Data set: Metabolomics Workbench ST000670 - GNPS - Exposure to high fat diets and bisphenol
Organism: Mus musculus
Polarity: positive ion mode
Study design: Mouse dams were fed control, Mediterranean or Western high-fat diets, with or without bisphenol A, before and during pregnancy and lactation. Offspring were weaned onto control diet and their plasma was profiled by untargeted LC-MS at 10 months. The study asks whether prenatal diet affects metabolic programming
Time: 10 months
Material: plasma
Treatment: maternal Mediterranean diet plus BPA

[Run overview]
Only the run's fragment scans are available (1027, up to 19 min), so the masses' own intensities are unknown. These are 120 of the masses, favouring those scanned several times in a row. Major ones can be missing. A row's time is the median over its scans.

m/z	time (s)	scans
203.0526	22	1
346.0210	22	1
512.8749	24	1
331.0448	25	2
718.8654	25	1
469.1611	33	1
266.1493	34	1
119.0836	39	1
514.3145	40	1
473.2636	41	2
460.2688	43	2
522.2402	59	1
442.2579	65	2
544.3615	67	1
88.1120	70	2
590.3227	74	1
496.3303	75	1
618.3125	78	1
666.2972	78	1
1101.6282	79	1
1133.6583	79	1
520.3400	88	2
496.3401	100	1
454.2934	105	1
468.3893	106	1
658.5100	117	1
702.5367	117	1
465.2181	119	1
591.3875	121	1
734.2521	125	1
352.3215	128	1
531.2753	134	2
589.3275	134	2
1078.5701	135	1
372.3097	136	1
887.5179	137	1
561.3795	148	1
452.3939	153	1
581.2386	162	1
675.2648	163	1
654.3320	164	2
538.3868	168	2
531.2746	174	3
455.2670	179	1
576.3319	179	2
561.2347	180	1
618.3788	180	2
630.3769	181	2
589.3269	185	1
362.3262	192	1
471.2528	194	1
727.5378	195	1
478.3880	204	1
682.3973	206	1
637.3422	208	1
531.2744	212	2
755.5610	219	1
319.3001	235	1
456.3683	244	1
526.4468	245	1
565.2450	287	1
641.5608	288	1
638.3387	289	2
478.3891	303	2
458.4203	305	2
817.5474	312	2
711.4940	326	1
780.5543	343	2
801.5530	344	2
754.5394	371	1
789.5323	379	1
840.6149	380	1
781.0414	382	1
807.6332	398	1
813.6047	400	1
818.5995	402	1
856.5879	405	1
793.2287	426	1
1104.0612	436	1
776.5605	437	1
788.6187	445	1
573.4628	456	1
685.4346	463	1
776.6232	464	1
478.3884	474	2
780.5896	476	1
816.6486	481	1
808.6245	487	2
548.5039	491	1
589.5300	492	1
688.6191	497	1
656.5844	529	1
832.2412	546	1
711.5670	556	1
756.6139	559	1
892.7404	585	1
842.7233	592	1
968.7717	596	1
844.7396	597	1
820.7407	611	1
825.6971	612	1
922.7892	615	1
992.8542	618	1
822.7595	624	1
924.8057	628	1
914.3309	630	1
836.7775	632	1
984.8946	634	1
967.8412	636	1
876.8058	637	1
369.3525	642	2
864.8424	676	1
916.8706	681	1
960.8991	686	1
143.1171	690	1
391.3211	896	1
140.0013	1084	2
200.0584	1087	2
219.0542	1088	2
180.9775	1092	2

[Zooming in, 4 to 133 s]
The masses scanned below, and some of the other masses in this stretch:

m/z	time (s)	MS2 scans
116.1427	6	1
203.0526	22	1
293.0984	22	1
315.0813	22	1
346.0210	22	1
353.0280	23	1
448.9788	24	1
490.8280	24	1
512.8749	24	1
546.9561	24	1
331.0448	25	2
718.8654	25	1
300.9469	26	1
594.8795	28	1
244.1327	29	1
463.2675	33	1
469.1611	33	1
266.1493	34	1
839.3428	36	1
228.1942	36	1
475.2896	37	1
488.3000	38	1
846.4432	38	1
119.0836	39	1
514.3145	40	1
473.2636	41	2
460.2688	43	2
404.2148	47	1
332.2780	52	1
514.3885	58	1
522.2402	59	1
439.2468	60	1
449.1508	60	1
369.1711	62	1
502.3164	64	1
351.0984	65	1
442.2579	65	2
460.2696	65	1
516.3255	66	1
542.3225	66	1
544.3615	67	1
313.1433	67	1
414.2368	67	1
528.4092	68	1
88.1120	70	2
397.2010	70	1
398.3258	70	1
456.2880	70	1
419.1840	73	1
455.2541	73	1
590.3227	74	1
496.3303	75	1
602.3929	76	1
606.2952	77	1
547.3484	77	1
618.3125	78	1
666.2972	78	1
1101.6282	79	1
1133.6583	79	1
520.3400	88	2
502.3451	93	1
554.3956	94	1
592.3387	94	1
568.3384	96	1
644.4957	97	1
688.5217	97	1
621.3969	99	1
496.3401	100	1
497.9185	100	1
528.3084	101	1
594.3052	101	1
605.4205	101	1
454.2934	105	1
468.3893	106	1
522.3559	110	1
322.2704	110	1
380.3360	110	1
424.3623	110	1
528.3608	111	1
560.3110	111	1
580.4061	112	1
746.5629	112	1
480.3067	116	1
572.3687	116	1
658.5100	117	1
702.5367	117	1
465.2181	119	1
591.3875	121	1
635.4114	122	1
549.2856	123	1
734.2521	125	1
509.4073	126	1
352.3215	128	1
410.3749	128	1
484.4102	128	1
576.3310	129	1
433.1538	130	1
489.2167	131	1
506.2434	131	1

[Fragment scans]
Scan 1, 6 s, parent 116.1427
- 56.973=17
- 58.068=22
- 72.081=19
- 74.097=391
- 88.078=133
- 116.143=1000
Ion formula probably C7H18N+. (p = 0.59).
Peaks: 72.081: C4H10N+ loss of C3H8; 74.097: C4H12N+ loss of C3H6; 116.143: precursor

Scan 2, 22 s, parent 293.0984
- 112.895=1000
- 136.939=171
Likely inorganic or metal-containing ion. (p = 0.80)

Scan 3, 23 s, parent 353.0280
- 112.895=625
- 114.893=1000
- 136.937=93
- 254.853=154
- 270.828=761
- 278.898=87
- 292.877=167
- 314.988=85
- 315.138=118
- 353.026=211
Likely inorganic or metal-containing ion. (p = 0.80)

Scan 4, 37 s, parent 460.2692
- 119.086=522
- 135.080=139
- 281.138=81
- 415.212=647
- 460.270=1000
Ion formula probably C26H38NO6+. (p = 0.59).
Peaks: 119.086: C9H11+; 135.080: C9H11O+; 281.138: C15H21O5+; 415.212: C24H31O6+ loss of C2H7N; 460.270: precursor

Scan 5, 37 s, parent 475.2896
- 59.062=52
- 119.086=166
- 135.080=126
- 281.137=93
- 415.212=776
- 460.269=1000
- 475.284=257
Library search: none. No confident formula. Low-mass fragments fit 119.086 C9H11+, 59.062 C2H7N2+.

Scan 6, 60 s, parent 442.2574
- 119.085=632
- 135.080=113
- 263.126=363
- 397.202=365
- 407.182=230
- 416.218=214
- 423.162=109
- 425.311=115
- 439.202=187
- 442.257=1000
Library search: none. Candidate ion formulas, none certain: C26H36NO5+, score 0.10.

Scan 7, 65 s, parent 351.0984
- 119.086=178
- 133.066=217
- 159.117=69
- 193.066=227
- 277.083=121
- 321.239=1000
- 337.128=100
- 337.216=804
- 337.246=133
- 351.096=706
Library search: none. No confident formula. Low-mass fragments fit 159.117 C12H15+, 119.086 C9H11+.

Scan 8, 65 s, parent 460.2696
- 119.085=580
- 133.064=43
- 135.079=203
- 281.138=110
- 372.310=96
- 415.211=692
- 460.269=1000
Ion formula probably C26H38NO6+. (p = 0.59).
Peaks: 119.085: C9H11+; 133.064: C9H9O+; 135.079: C9H11O+; 281.138: C15H21O5+; 415.211: C24H31O6+ loss of C2H7N; 460.269: precursor

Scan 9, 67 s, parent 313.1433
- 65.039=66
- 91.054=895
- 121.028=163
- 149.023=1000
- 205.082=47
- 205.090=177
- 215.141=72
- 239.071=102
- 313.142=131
Likely Benzyl butyl phthalate, CCCCOC(=O)c1ccccc1C(=O)OCc1ccccc1 or a close isomer (C19H20O4, [M+H]+). (p = 0.80).
Possible structures for C19H20O4 [M+H]+ (probability): Benzyl butyl phthalate, CCCCOC(=O)c1ccccc1C(=O)OCc1ccccc1: 0.44; none of these: 0.56
Peaks: 65.039: C5H5+; 91.054: C7H7+; 121.028: C7H5O2+; 149.023: C8H5O3+; 239.071: C15H11O3+ loss of C4H10O; 313.142: precursor

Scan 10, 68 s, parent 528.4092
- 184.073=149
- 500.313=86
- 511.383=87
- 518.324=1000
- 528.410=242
Ion formula probably C26H58NO9+. Much of the strong signal is not assigned to this ion.

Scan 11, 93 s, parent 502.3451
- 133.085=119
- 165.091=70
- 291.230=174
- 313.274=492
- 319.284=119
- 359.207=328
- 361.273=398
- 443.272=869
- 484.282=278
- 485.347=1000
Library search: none. No confident formula. Neutral losses: C3H9N to 443.272.

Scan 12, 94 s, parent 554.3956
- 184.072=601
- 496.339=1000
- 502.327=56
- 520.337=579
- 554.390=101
Ion formula probably C26H57N3O7P+. This scan alone may not settle the call. (p = 0.71).
Peaks: 496.339: C24H51NO7P+ loss of C2H6N2; 554.390: precursor

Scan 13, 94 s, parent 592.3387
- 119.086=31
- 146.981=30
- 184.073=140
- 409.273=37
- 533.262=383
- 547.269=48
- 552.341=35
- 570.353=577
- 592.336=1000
Ion formula probably C30H52NNaO7P+.

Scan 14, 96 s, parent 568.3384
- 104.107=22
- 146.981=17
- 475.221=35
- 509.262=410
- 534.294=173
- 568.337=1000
Tentatively the lipid LPC 20:3 (C28H52NO7P, [M+Na]+). (p = 0.69).
Peaks: 104.107: C5H14NO+; 146.981: C2H5NaO4P+; 509.262: C25H43NaO7P+ loss of C3H9N; 568.337: precursor

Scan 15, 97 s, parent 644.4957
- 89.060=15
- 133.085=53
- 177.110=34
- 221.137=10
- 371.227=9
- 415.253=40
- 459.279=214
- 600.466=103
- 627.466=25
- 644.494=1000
Ion C32H70NO11+, likely [M+NH4]+ of C32H66O11; structure open. (p = 0.80).
Possible structures for C32H66O11 [M+NH4]+ (probability): CCCCCCCCCCCCOCCOCCOCCOCCOCCOCCOCCOCCOCCOCCO: 0.49; none of these: 0.51
Peaks: 89.060: C4H9O2+; 133.085: C6H13O3+; 221.137: C10H21O5+; 371.227: C16H35O9+; 415.253: C18H39O10+; 459.279: C20H43O11+; 627.466: C32H67O11+ loss of NH3; 644.494: precursor

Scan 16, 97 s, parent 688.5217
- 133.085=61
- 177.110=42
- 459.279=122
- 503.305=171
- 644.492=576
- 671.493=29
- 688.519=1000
Ion formula probably C34H74NO12+. This scan alone may not settle the call.

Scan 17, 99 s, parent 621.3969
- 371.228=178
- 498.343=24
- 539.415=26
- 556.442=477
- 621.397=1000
Ion formula probably C30H62KO10+. This ion alone may not settle the call.

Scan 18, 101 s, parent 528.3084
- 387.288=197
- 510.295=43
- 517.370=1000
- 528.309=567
Composition C27H47NO7P+; not identified further. This scan alone may not settle the call. Much of the strong signal is not assigned to this ion.

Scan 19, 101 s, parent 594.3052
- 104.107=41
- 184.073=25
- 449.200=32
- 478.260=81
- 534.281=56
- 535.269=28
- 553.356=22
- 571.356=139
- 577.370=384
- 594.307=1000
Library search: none. No confident formula. Neutral losses: C2H4O2 to 534.281. Low-mass fragments fit 104.107 C5H14NO+.

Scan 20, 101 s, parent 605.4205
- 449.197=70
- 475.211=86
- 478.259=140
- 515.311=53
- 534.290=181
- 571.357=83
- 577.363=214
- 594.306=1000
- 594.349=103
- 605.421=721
Ion formula probably C30H62NaO10+. This ion alone may not settle the call. Much of the strong signal is not assigned to this ion.

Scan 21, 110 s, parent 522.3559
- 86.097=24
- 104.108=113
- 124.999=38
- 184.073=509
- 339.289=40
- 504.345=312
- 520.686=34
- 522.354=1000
[M+H]+ of LPC 18:1, C26H52NO7P (rule-based lipid annotation).
Peaks: 86.097: C5H12N+; 104.108: C5H14NO+; 124.999: C2H6O4P+; 184.073: C5H15NO4P+; 339.289: C21H39O3+; 504.345: C26H51NO6P+ loss of H2O; 522.354: precursor

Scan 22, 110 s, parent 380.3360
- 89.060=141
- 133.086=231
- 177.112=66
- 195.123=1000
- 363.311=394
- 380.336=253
Likely 3,6,9,12-Tetraoxatetracosan-1-ol, CCCCCCCCCCCCOCCOCCOCCOCCO or a close isomer (C20H42O5, [M+NH4]+). (p = 0.79).
Peaks: 195.123: C8H19O5+; 363.311: C20H43O5+ loss of NH3; 380.336: precursor

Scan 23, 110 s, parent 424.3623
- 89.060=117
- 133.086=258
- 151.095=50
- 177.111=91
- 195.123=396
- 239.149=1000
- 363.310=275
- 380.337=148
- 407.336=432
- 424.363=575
Likely Laureth-5, CCCCCCCCCCCCOCCOCCOCCOCCOCCO or a close isomer (C22H46O6, [M+NH4]+). (p = 0.76). Class: Organooxygen compounds.
Peaks: 151.095: C6H15O4+; 195.123: C8H19O5+; 239.149: C10H23O6+; 363.310: C20H43O5+ loss of C2H7NO; 407.336: C22H47O6+ loss of NH3; 424.363: precursor

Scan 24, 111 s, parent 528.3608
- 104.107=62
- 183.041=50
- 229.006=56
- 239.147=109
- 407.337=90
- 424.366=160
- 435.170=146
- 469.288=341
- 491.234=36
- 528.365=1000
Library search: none. No confident formula. Neutral losses: C3H9N to 469.288. Low-mass fragments fit 104.107 C5H14NO+. Commonly read as 104.107 (choline), though other structures fit.

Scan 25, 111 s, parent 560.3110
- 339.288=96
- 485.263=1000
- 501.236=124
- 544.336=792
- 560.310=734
Appears at about the same time as scan 21, and together they fit one molecule, C26H52NO7P, as [M+H]+ there and [M+K]+ here. Probably LPC 18:1, C26H52NO7P, as [M+K]+. This scan alone may not settle the call. (p = 0.78).
Peaks: 339.288: C21H39O3+; 501.236: C23H43KO7P+ loss of C3H9N; 560.310: precursor

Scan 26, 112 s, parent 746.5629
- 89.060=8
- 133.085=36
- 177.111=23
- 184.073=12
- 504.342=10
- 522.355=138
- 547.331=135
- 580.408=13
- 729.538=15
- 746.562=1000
Ion C37H80NO13+, likely [M+NH4]+ of C37H76O13; structure open. This scan alone may not settle the call. (p = 0.74).
Possible structures for C37H76O13 [M+NH4]+ (probability): CCCCCCCCCCCCCOCCOCCOCCOCCOCCOCCOCCOCCOCCOCCOCCOCCO: 0.09; CCCCCCCCCCCC(C)OCCOCCOCCOCCOCCOCCOCCOCCOCCOCCOCCOCCO (in silico): 0.04; none of these: 0.87
Peaks: 89.060: C4H9O2+; 133.085: C6H13O3+; 177.111: C8H17O4+; 547.331: C24H51O13+; 729.538: C37H77O13+ loss of NH3; 746.562: precursor

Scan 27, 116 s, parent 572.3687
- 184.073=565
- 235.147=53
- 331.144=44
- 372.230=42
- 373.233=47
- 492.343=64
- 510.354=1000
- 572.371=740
Composition C30H55NO7P+; not identified further. This scan alone may not settle the call.

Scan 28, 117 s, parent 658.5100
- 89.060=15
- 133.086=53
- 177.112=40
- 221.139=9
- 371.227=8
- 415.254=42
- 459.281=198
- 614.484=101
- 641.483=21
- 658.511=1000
Ion C33H72NO11+, likely [M+NH4]+ of C33H68O11; structure open. This scan alone may not settle the call. (p = 0.82).
Possible structures for C33H68O11 [M+NH4]+ (probability): CCCCCCCCCCCC(C)OCCOCCOCCOCCOCCOCCOCCOCCOCCOCCO: 0.22; C13-Alcohol-10-ethoxylate, CCCCCCCCCCCCCOCCOCCOCCOCCOCCOCCOCCOCCOCCOCCO: 0.08; none of these: 0.70
Peaks: 89.060: C4H9O2+; 133.086: C6H13O3+; 177.112: C8H17O4+; 221.139: C10H21O5+; 371.227: C16H35O9+; 415.254: C18H39O10+; 459.281: C20H43O11+; 641.483: C33H69O11+ loss of NH3; 658.511: precursor

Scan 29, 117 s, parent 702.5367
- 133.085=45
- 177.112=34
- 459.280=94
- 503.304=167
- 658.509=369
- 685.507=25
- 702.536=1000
Ion formula probably C35H76NO12+. The call may need more than this one scan.

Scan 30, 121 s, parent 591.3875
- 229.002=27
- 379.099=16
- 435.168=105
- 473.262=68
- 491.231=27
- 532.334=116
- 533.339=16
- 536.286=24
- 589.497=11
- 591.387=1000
Ion formula probably C29H60KO9+. This ion alone may not settle the call.

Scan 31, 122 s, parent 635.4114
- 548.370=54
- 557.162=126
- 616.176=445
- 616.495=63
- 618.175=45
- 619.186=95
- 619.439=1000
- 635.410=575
Ion formula probably C31H64KO10+. This ion alone may not settle the call. Much of the strong signal is not assigned to this ion.

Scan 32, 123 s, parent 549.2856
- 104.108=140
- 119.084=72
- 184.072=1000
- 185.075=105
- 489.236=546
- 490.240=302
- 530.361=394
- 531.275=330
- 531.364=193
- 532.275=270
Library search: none. No confident formula. Neutral losses: H2O to 531.275. Low-mass fragments fit 104.108 C5H14NO+.

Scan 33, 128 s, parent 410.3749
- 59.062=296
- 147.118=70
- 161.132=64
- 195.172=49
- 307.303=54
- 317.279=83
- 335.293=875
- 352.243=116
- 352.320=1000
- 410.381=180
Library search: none. Candidate ion formulas, none certain: C24H48N3O2+, score 0.15.

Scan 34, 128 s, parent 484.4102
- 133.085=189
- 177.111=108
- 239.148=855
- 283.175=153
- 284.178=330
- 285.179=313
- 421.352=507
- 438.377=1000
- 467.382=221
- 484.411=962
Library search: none. No confident formula. Neutral losses: NH3 to 467.382.

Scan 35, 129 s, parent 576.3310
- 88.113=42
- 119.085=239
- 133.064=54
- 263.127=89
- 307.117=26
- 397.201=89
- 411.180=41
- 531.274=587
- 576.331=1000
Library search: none. Candidate ion formulas, none certain: C28H51NO9P+, score 0.20. Neutral losses: C2H7N to 531.274. Low-mass fragments fit 119.085 C9H11+, 88.113 C5H14N+.

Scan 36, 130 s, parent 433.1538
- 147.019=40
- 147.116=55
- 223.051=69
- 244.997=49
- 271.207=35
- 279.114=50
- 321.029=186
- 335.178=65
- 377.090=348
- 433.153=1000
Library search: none. Candidate ion formulas, none certain: C21H26N2O6P+, score 0.13. Neutral losses: C4H8 to 377.090, H3PO4 to 335.178.

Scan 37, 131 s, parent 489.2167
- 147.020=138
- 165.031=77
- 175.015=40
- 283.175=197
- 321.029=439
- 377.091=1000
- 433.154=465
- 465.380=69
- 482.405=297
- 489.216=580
Ion formula probably C23H39O7P2+. This ion alone may not settle the call. (p = 0.79).
Peaks: 147.020: C5H8O3P+; 165.031: C5H10O4P+; 175.015: C6H8O4P+; 321.029: C11H15O7P2+; 377.091: C15H23O7P2+; 433.154: C19H31O7P2+ loss of C4H8; 489.216: precursor

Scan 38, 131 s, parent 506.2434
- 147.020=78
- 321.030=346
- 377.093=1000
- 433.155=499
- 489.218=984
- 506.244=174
Ion C23H42NO7P2+, likely [M+NH4]+ of C23H38O7P2; structure open. (p = 0.81).
Possible structures for C23H38O7P2 [M+NH4]+ (probability): CC(C)(C)c1cc(C(C)(C)C)c(OP2OCC3(CO2)COP(=O)(O)OC3)c(C(C)(C)C)c1 (in silico): 0.18; none of these: 0.82
Peaks: 147.020: C5H8O3P+; 321.030: C11H15O7P2+; 377.093: C15H23O7P2+; 433.155: C19H31O7P2+ loss of C4H11N; 489.218: C23H39O7P2+ loss of NH3; 506.244: precursor

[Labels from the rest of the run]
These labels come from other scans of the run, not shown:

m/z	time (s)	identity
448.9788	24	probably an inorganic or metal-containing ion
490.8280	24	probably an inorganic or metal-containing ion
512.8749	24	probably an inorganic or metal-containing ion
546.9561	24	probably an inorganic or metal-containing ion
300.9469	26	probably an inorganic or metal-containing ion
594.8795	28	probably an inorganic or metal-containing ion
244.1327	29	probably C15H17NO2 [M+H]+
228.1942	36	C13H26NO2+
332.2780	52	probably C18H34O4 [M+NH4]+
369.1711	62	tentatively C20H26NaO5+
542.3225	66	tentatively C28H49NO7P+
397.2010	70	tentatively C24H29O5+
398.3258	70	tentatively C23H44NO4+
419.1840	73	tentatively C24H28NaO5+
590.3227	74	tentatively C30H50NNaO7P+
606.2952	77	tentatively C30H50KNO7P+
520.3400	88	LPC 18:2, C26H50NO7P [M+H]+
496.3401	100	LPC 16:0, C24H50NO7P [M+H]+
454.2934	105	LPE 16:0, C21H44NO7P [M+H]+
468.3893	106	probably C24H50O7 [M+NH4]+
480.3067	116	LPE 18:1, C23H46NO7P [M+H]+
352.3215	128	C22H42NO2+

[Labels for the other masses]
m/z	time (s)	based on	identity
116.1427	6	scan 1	tentatively C7H18N+
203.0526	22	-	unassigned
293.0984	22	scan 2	probably an inorganic or metal-containing ion
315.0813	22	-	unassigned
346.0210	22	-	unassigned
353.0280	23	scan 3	probably an inorganic or metal-containing ion
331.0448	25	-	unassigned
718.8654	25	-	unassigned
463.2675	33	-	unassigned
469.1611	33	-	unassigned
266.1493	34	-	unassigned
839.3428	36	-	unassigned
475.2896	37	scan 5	unassigned
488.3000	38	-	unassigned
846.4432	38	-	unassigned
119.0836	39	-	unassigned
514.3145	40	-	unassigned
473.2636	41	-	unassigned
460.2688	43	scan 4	tentatively C26H38NO6+
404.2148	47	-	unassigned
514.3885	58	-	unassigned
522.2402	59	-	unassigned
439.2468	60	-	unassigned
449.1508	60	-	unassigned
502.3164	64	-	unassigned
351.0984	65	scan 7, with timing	probably [M+K]+ of the molecule that gives 313.1433 (likely Benzyl butyl phthalate or an isomer), usually a lab contaminant
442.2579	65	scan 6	unassigned
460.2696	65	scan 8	tentatively C26H38NO6+
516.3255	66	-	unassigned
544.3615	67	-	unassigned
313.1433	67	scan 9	likely Benzyl butyl phthalate or an isomer, C19H20O4 [M+H]+, usually a lab contaminant
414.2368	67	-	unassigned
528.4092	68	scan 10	tentatively C26H58NO9+ (the spectrum may be mixed)
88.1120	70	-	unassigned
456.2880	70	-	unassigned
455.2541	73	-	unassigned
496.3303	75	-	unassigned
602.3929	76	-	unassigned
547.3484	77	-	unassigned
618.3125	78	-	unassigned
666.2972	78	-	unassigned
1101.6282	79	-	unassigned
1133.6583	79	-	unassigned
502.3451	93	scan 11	unassigned
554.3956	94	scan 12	tentatively C26H57N3O7P+
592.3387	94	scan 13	tentatively C30H52NNaO7P+
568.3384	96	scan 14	tentatively LPC 20:3, C28H52NO7P [M+Na]+
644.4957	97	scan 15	probably C32H66O11 [M+NH4]+
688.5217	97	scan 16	tentatively C34H74NO12+
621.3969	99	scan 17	tentatively C30H62KO10+
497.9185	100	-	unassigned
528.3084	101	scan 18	probably C27H47NO7P+ (the spectrum may be mixed)
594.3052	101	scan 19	unassigned
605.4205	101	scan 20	tentatively C30H62NaO10+ (the spectrum may be mixed)
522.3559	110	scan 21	LPC 18:1, C26H52NO7P [M+H]+
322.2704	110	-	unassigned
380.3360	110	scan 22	likely 3,6,9,12-Tetraoxatetracosan-1-ol or an isomer, C20H42O5 [M+NH4]+, usually a lab contaminant
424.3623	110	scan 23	likely Laureth-5 or an isomer, C22H46O6 [M+NH4]+, usually a lab contaminant
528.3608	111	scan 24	unassigned
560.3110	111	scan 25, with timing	probably [M+K]+ of the molecule that gives 522.3559 (LPC 18:1)
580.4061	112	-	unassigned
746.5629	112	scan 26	probably C37H76O13 [M+NH4]+
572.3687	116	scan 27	probably C30H55NO7P+
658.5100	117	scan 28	probably C33H68O11 [M+NH4]+
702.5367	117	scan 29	tentatively C35H76NO12+
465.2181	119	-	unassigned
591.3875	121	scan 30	tentatively C29H60KO9+
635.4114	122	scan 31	tentatively C31H64KO10+ (the spectrum may be mixed)
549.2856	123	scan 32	unassigned
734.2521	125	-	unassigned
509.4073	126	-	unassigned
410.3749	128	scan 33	unassigned
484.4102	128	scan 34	unassigned
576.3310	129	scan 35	unassigned
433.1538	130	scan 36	unassigned
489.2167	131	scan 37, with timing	probably [M+H]+ of the molecule that gives 506.2434 (C23H38O7P2)
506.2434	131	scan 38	probably C23H38O7P2 [M+NH4]+

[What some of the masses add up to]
- At 67 s, 2 masses probably come from one molecule, likely Benzyl butyl phthalate or an isomer (C19H20O4), usually a lab contaminant: 313.1433 [M+H]+ and 351.0984 [M+K]+.
- At 110 s, 2 masses probably come from one molecule, LPC 18:1 (C26H52NO7P): 522.3559 [M+H]+ and 560.3110 [M+K]+.
- At 131 s, 2 masses probably come from one molecule, C23H38O7P2: 506.2434 [M+NH4]+ and 489.2167 [M+H]+.